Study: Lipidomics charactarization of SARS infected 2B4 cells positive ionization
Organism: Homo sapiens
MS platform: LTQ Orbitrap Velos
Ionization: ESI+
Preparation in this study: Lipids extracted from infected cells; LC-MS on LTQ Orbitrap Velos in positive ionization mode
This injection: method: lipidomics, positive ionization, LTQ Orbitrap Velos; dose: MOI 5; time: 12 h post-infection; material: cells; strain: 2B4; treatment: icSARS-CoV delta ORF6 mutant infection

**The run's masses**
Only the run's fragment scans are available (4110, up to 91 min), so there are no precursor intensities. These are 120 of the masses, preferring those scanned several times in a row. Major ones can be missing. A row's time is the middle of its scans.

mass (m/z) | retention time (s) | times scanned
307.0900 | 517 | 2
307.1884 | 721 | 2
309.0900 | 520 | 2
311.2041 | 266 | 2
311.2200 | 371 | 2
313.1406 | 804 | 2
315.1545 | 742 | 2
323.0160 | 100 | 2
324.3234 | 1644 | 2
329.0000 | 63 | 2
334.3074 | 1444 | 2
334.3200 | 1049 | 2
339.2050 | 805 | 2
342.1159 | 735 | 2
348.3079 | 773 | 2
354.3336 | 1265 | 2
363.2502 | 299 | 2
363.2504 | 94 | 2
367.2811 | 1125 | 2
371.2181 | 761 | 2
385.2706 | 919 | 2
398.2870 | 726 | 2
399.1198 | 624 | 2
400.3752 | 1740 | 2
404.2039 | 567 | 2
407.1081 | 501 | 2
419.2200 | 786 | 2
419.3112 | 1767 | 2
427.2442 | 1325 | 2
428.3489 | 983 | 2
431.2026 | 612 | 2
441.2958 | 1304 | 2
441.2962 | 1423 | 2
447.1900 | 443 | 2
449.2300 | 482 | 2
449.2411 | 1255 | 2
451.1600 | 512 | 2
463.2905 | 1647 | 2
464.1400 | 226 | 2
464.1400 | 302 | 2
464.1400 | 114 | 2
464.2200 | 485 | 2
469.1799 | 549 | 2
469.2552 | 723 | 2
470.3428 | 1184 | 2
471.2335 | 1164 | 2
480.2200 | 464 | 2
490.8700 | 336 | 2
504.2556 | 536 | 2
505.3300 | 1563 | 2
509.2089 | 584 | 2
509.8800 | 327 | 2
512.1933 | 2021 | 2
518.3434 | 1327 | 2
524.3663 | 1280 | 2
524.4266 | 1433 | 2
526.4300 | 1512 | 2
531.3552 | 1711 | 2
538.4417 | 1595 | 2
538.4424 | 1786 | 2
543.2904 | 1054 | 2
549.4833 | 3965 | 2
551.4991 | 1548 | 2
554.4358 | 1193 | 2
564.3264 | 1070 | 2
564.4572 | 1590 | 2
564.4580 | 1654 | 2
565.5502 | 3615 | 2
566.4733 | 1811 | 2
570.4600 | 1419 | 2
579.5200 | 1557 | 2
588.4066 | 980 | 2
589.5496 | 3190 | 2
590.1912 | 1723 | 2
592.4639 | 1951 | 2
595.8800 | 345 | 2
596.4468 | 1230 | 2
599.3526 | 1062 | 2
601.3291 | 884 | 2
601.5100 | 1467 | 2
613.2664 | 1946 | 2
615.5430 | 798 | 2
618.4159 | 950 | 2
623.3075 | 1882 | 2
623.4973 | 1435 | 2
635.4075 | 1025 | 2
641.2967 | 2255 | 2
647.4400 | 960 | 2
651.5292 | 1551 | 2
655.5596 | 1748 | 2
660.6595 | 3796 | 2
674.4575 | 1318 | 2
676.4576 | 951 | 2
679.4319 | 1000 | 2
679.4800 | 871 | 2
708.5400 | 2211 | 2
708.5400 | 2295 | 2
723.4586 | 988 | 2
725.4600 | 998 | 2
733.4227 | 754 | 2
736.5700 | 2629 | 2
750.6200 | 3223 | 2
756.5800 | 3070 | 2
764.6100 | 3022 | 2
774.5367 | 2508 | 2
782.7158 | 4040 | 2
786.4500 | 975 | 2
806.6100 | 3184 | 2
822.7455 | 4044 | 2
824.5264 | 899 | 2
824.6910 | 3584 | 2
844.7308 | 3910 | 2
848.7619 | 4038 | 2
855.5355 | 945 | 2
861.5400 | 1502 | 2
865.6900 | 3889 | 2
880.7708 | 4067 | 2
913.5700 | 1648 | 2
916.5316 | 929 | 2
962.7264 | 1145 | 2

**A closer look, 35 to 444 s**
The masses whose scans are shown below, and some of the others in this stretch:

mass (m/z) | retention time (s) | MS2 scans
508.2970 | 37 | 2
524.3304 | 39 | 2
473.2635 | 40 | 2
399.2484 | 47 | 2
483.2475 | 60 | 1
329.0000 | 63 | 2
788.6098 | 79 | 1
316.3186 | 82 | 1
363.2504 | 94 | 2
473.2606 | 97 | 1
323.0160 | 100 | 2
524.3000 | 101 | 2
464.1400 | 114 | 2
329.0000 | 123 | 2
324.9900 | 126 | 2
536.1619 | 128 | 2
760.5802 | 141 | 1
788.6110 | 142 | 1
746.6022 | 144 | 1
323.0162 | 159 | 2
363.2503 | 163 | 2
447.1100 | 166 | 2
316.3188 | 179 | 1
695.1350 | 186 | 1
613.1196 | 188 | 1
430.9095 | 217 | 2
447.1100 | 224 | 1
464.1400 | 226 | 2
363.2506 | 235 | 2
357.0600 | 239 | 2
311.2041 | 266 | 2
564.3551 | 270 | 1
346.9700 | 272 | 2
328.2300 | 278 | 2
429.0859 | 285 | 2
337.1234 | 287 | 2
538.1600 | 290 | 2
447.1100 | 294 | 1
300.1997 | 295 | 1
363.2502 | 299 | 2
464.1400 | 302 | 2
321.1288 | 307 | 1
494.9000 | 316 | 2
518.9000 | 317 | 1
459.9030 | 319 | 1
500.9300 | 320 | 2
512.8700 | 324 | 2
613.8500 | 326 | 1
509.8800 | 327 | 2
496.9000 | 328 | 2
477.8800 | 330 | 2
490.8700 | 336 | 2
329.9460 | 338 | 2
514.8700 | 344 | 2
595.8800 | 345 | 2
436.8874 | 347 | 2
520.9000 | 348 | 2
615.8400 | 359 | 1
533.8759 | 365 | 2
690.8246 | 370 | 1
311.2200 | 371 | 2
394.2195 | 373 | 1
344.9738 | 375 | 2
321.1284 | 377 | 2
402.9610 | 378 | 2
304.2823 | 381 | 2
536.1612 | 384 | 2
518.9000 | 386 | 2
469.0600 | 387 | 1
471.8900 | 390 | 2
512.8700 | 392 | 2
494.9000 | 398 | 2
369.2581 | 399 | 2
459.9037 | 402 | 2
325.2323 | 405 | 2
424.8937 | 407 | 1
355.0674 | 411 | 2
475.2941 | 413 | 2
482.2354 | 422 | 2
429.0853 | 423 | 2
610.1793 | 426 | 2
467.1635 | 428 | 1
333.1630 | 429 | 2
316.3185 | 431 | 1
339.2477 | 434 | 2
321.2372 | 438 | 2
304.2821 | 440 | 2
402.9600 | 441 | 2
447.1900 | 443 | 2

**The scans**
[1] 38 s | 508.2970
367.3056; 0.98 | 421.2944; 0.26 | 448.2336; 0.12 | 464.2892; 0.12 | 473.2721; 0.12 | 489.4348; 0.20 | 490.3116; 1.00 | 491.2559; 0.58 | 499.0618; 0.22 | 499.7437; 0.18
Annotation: Ion formula probably C24H47NO8P+. A better scan would help confirm this.

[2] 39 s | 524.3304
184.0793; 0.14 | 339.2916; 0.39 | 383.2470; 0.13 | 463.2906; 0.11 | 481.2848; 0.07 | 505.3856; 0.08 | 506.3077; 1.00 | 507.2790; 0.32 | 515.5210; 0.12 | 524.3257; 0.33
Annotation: Ion formula probably C25H51NO8P+. Much of the strong signal is not assigned to this ion.

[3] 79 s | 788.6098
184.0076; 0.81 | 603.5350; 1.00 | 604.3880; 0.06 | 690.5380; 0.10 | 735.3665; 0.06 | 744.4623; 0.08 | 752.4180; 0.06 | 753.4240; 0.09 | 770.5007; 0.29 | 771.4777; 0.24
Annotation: Ion formula probably C44H87NO8P+.

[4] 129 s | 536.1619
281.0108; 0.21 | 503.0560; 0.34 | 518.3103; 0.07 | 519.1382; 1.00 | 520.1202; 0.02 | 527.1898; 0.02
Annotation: Reads as siloxane background ion. A better scan would help confirm this.

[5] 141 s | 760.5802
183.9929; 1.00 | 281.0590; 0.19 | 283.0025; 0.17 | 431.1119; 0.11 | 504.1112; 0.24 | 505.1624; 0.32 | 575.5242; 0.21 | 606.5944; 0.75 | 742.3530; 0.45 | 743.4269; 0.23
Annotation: Ion formula probably C42H83NO8P+. A better scan would help confirm this.

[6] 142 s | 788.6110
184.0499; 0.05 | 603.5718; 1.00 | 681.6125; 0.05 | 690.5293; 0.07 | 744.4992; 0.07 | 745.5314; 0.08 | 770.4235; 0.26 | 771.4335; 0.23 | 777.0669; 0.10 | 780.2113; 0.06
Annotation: Ion formula probably C44H87NO8P+.
Fragment ions:
  603.5718: C43H73N+•

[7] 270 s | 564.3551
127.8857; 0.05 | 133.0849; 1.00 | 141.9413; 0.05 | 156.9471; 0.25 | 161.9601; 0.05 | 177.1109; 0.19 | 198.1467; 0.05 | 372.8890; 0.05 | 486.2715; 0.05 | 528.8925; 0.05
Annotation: Likely dodecaethylene glycol, OCCOCCOCCOCCOCCOCCOCCOCCOCCOCCOCCOCCO (C24H50O13, [M+NH4]+). Class: Organooxygen compounds.
Fragment ions:
  133.0849: C6H13O3+ (piece *CCOCCOCCO)
  177.1109: C8H17O4+ (piece *CCOCCOCCOCCO)
  198.1467: C11H20NO2+
Candidates for C24H50O13 [M+NH4]+, with the chance of each:
  dodecaethylene glycol, OCCOCCOCCOCCOCCOCCOCCOCCOCCOCCOCCOCCO, p=76%
  OCCOCCOCCOCCOCCOCCCCOCCOCCOCCOCCOCCOO, p=4%
  something else, p=20%

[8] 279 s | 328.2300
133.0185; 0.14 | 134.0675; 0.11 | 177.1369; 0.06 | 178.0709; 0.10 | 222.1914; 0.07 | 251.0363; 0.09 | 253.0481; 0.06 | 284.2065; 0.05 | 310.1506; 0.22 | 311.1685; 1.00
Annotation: Ion formula probably C14H34NO7+. This ion alone may not settle the call. Much of the strong signal is not assigned to this ion.

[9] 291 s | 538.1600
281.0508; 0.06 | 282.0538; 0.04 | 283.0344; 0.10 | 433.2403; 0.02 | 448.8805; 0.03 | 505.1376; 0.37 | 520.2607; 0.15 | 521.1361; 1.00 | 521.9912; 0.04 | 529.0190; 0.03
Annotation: Mass differences fit NH3 to 521.1361. Ranked ion formulas (unconfirmed): C27H28N3O7S+ 0.35; C21H27F3N3O10+ 0.15. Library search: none.

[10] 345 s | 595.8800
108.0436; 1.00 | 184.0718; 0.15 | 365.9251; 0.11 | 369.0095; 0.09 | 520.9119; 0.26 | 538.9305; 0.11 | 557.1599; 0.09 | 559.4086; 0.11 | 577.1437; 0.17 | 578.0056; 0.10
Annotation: Reads as inorganic or metal-containing ion. A better scan would help confirm this.

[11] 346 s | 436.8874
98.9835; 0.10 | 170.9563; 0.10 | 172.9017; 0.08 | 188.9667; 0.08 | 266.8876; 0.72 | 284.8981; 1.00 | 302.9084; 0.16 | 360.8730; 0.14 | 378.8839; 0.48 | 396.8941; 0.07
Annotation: Reads as inorganic or metal-containing ion.

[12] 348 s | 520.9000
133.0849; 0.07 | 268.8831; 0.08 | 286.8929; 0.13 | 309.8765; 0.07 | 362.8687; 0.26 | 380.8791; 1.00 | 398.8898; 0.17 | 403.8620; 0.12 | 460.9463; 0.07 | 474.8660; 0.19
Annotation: Reads as inorganic or metal-containing ion.

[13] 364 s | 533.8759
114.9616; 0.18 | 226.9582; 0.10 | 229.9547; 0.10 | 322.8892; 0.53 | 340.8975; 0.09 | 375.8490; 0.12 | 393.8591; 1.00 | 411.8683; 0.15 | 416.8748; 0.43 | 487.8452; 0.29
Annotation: Reads as inorganic or metal-containing ion.

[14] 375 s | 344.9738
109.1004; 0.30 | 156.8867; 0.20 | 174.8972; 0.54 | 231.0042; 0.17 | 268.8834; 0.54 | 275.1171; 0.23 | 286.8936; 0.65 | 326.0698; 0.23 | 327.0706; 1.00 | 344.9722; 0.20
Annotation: Low-mass fragments fit 109.1004 C8H13+. No formula scored well. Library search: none.

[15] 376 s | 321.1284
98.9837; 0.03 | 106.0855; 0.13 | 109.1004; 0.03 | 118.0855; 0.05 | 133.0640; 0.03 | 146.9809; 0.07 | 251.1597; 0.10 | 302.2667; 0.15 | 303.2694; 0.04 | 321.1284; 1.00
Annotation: Low-mass fragments fit 118.0855 C5H12NO2+, 109.1004 C8H13+, 106.0855 C4H12NO2+. No formula scored well. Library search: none.

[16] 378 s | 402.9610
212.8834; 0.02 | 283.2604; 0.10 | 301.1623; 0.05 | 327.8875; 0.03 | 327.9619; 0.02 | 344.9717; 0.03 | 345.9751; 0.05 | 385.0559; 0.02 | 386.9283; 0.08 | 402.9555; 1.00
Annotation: Reads as inorganic or metal-containing ion. A better scan would help confirm this.

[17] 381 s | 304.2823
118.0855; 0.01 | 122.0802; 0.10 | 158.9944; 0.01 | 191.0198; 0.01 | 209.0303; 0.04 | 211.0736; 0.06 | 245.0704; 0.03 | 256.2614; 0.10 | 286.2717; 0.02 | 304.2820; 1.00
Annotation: Mass differences fit H2O to 286.2717. Low-mass fragments fit 122.0802 C4H12NO3+, 118.0855 C5H12NO2+. No formula scored well. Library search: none.

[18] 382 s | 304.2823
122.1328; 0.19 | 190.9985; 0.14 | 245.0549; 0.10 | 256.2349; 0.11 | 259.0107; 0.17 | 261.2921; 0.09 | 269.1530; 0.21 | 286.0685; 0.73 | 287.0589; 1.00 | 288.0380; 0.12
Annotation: Ion formula C17H38NO3+; adduct and structure open. A better scan would help confirm this. Much of the strong signal is not assigned to this ion.

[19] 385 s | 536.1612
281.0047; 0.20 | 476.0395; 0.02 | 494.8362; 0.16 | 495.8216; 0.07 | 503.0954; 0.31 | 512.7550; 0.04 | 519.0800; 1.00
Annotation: Reads as siloxane background ion. A better scan would help confirm this.

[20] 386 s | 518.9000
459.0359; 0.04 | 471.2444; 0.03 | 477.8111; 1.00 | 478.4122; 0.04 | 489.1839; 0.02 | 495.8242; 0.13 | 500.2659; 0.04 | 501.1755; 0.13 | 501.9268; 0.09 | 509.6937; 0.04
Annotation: Reads as inorganic or metal-containing ion. A better scan would help confirm this.

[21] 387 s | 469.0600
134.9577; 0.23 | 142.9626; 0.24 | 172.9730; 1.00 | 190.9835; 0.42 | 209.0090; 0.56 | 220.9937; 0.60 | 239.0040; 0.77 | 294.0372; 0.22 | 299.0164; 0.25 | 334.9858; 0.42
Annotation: Reads as metal adduct ion.

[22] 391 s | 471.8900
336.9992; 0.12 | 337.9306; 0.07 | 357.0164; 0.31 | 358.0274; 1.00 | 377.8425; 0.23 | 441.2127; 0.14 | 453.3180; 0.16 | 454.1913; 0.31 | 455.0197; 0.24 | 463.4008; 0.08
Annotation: Reads as inorganic or metal-containing ion. A better scan would help confirm this.

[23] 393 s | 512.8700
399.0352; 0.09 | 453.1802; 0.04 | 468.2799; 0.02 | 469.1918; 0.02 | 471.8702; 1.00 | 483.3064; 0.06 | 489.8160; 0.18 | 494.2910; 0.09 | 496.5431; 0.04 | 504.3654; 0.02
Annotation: Reads as inorganic or metal-containing ion. A better scan would help confirm this.

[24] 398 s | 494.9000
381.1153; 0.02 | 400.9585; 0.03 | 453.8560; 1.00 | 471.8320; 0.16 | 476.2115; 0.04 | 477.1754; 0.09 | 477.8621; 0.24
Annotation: Reads as inorganic or metal-containing ion. A better scan would help confirm this.

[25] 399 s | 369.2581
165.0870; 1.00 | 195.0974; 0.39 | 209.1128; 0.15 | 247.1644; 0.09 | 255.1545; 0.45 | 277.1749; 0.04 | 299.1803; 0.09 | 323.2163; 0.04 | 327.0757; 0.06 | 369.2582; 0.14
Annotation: Ranked ion formulas (unconfirmed): C19H38NaO5+ 0.14. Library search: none.

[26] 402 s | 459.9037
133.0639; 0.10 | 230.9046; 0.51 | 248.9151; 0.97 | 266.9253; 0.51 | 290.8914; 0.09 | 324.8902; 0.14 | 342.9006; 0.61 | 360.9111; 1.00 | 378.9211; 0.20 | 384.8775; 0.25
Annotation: Reads as inorganic or metal-containing ion.

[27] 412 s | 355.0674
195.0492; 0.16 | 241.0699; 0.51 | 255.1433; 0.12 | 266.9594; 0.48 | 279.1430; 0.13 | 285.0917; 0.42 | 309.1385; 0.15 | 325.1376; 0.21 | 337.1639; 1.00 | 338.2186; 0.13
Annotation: Reads as siloxane background ion. A better scan would help confirm this.

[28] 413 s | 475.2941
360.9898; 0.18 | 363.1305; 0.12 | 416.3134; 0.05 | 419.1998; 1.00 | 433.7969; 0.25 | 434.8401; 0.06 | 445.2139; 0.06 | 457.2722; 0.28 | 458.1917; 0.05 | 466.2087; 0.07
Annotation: Ion formula probably C28H44O4P+. A better scan would help confirm this. Much of the strong signal is not assigned to this ion.

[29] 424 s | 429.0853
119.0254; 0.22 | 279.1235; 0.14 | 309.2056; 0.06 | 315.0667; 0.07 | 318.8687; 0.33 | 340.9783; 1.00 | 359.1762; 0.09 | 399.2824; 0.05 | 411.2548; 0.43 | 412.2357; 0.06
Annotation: Reads as siloxane background ion. A better scan would help confirm this.

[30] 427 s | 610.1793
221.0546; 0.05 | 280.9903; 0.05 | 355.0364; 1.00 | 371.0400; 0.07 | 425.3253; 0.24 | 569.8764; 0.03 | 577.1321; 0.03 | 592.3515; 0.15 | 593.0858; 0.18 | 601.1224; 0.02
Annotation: Reads as siloxane background ion. A better scan would help confirm this.

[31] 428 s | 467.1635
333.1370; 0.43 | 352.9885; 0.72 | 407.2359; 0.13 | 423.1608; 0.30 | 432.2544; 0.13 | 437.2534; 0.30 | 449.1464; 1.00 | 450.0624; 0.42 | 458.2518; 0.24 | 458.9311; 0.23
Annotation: Ion formula probably C24H28NaO8+. Much of the strong signal is not assigned to this ion.

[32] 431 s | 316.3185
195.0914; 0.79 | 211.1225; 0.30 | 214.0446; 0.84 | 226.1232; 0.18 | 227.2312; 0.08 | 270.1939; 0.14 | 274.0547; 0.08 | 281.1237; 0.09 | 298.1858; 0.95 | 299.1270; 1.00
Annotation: Ion formula probably C19H42NO2+. Much of the strong signal is not assigned to this ion.

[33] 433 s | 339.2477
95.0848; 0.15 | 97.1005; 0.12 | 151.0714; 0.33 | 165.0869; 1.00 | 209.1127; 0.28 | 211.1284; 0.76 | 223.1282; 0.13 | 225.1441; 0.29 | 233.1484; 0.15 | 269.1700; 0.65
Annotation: Low-mass fragments fit 97.1005 C7H13+, 95.0848 C7H11+. No formula scored well. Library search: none.

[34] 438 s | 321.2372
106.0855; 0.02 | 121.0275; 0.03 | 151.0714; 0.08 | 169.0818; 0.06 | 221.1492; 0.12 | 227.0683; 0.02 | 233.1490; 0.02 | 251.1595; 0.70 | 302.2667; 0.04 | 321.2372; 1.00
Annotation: Ranked ion formulas (unconfirmed): C18H34NaO3+ 0.20. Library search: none.

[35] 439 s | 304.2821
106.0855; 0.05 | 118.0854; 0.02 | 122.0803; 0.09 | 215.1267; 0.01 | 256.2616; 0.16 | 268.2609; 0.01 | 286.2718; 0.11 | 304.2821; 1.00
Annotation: [M+H]+ of C17H37NO3; a weak lead is N,N-bis(2-hydroxyethyl)tridecan-1-amine oxide, CCCCCCCCCCCCC[N+]([O-])(CCO)CCO or something close to it. Class: Organonitrogen compounds.
Fragment ions:
  106.0855: C4H12NO2+
  118.0854: C5H12NO2+
  122.0803: C4H12NO3+
  256.2616: C16H34NO+
  286.2718: C17H36NO2+
  304.2821: C17H38NO3+ precursor
Candidates for C17H37NO3 [M+H]+, with the chance of each:
  N,N-bis(2-hydroxyethyl)tridecan-1-amine oxide, CCCCCCCCCCCCC[N+]([O-])(CCO)CCO, p=38%
  something else, p=62%

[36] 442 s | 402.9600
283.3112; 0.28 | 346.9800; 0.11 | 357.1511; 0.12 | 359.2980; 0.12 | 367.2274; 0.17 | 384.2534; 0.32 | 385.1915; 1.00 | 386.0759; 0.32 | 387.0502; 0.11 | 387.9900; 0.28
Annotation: Reads as inorganic or metal-containing ion. A better scan would help confirm this.

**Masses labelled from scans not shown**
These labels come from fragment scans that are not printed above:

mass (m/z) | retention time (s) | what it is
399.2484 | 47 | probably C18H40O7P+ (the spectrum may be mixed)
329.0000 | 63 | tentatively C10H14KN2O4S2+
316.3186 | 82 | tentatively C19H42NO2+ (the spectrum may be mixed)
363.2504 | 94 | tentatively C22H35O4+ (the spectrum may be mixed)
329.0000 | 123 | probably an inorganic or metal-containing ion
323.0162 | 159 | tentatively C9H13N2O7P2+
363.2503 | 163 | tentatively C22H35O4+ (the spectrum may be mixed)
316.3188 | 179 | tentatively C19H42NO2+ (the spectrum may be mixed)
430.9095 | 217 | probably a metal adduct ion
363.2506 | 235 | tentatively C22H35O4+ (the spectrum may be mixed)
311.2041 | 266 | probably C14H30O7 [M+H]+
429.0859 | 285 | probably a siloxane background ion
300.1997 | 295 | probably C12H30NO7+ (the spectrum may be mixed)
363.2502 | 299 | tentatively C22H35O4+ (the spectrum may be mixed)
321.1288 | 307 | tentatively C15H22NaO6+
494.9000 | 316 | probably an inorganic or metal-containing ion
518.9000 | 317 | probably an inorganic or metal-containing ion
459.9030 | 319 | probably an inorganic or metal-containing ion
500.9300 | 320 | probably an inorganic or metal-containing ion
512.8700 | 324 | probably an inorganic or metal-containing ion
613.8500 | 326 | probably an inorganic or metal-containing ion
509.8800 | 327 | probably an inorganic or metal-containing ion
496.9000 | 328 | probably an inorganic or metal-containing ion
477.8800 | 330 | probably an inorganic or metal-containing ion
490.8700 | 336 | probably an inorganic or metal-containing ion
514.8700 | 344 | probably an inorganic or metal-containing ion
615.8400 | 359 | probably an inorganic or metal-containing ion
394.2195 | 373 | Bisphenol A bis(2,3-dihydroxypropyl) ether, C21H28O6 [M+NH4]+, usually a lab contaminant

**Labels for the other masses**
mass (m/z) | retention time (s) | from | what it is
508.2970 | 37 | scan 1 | tentatively C24H47NO8P+
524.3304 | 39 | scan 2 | tentatively C25H51NO8P+ (the spectrum may be mixed)
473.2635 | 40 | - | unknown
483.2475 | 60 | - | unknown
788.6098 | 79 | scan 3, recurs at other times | tentatively C44H87NO8P+ (perhaps background, or a peak's tail)
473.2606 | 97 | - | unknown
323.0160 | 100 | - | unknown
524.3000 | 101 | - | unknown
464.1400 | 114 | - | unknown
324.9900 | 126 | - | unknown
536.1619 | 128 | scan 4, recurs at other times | probably a siloxane background ion (perhaps background, or a peak's tail)
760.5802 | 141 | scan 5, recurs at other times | tentatively C42H83NO8P+ (perhaps background, or a peak's tail)
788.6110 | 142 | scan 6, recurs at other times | tentatively C44H87NO8P+ (perhaps background, or a peak's tail)
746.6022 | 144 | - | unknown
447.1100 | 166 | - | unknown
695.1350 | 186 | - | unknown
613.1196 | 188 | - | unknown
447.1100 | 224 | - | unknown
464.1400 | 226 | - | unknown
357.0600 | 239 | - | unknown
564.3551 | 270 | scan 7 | likely dodecaethylene glycol, C24H50O13 [M+NH4]+, usually a lab contaminant
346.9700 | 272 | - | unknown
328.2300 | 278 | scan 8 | tentatively C14H34NO7+ (the spectrum may be mixed)
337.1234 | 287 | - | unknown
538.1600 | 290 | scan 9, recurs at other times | unknown (perhaps background, or a peak's tail)
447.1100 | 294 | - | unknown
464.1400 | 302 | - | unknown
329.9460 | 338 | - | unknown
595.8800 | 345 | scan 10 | probably an inorganic or metal-containing ion
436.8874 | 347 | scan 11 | probably an inorganic or metal-containing ion
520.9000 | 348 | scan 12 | probably an inorganic or metal-containing ion
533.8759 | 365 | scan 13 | probably an inorganic or metal-containing ion
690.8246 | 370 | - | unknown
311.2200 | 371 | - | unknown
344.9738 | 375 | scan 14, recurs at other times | unknown (perhaps background, or a peak's tail)
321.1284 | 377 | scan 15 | unknown
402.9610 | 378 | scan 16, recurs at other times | probably an inorganic or metal-containing ion (perhaps background, or a peak's tail)
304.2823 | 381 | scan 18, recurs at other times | probably C17H38NO3+ (the spectrum may be mixed) (perhaps background, or a peak's tail)
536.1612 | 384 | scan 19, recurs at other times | probably a siloxane background ion (perhaps background, or a peak's tail)
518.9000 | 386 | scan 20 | probably an inorganic or metal-containing ion
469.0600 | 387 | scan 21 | probably a metal adduct ion
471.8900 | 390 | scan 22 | probably an inorganic or metal-containing ion
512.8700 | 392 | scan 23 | probably an inorganic or metal-containing ion
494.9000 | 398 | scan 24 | probably an inorganic or metal-containing ion
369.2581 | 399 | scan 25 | unknown
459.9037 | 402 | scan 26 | probably an inorganic or metal-containing ion
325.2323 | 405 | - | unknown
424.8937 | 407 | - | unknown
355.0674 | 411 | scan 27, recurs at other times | probably a siloxane background ion (perhaps background, or a peak's tail)
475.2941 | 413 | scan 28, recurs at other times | tentatively C28H44O4P+ (the spectrum may be mixed) (perhaps background, or a peak's tail)
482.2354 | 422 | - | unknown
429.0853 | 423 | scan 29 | probably a siloxane background ion
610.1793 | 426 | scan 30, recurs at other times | probably a siloxane background ion (perhaps background, or a peak's tail)
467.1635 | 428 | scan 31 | tentatively C24H28NaO8+ (the spectrum may be mixed)
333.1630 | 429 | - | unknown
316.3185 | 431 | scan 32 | tentatively C19H42NO2+ (the spectrum may be mixed)
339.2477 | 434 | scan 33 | unknown
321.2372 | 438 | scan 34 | unknown
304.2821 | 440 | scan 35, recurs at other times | tentatively N,N-bis(2-hydroxyethyl)tridecan-1-amine oxide or an isomer, C17H37NO3 [M+H]+, usually a lab contaminant (perhaps background, or a peak's tail)
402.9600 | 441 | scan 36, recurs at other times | probably an inorganic or metal-containing ion (perhaps background, or a peak's tail)
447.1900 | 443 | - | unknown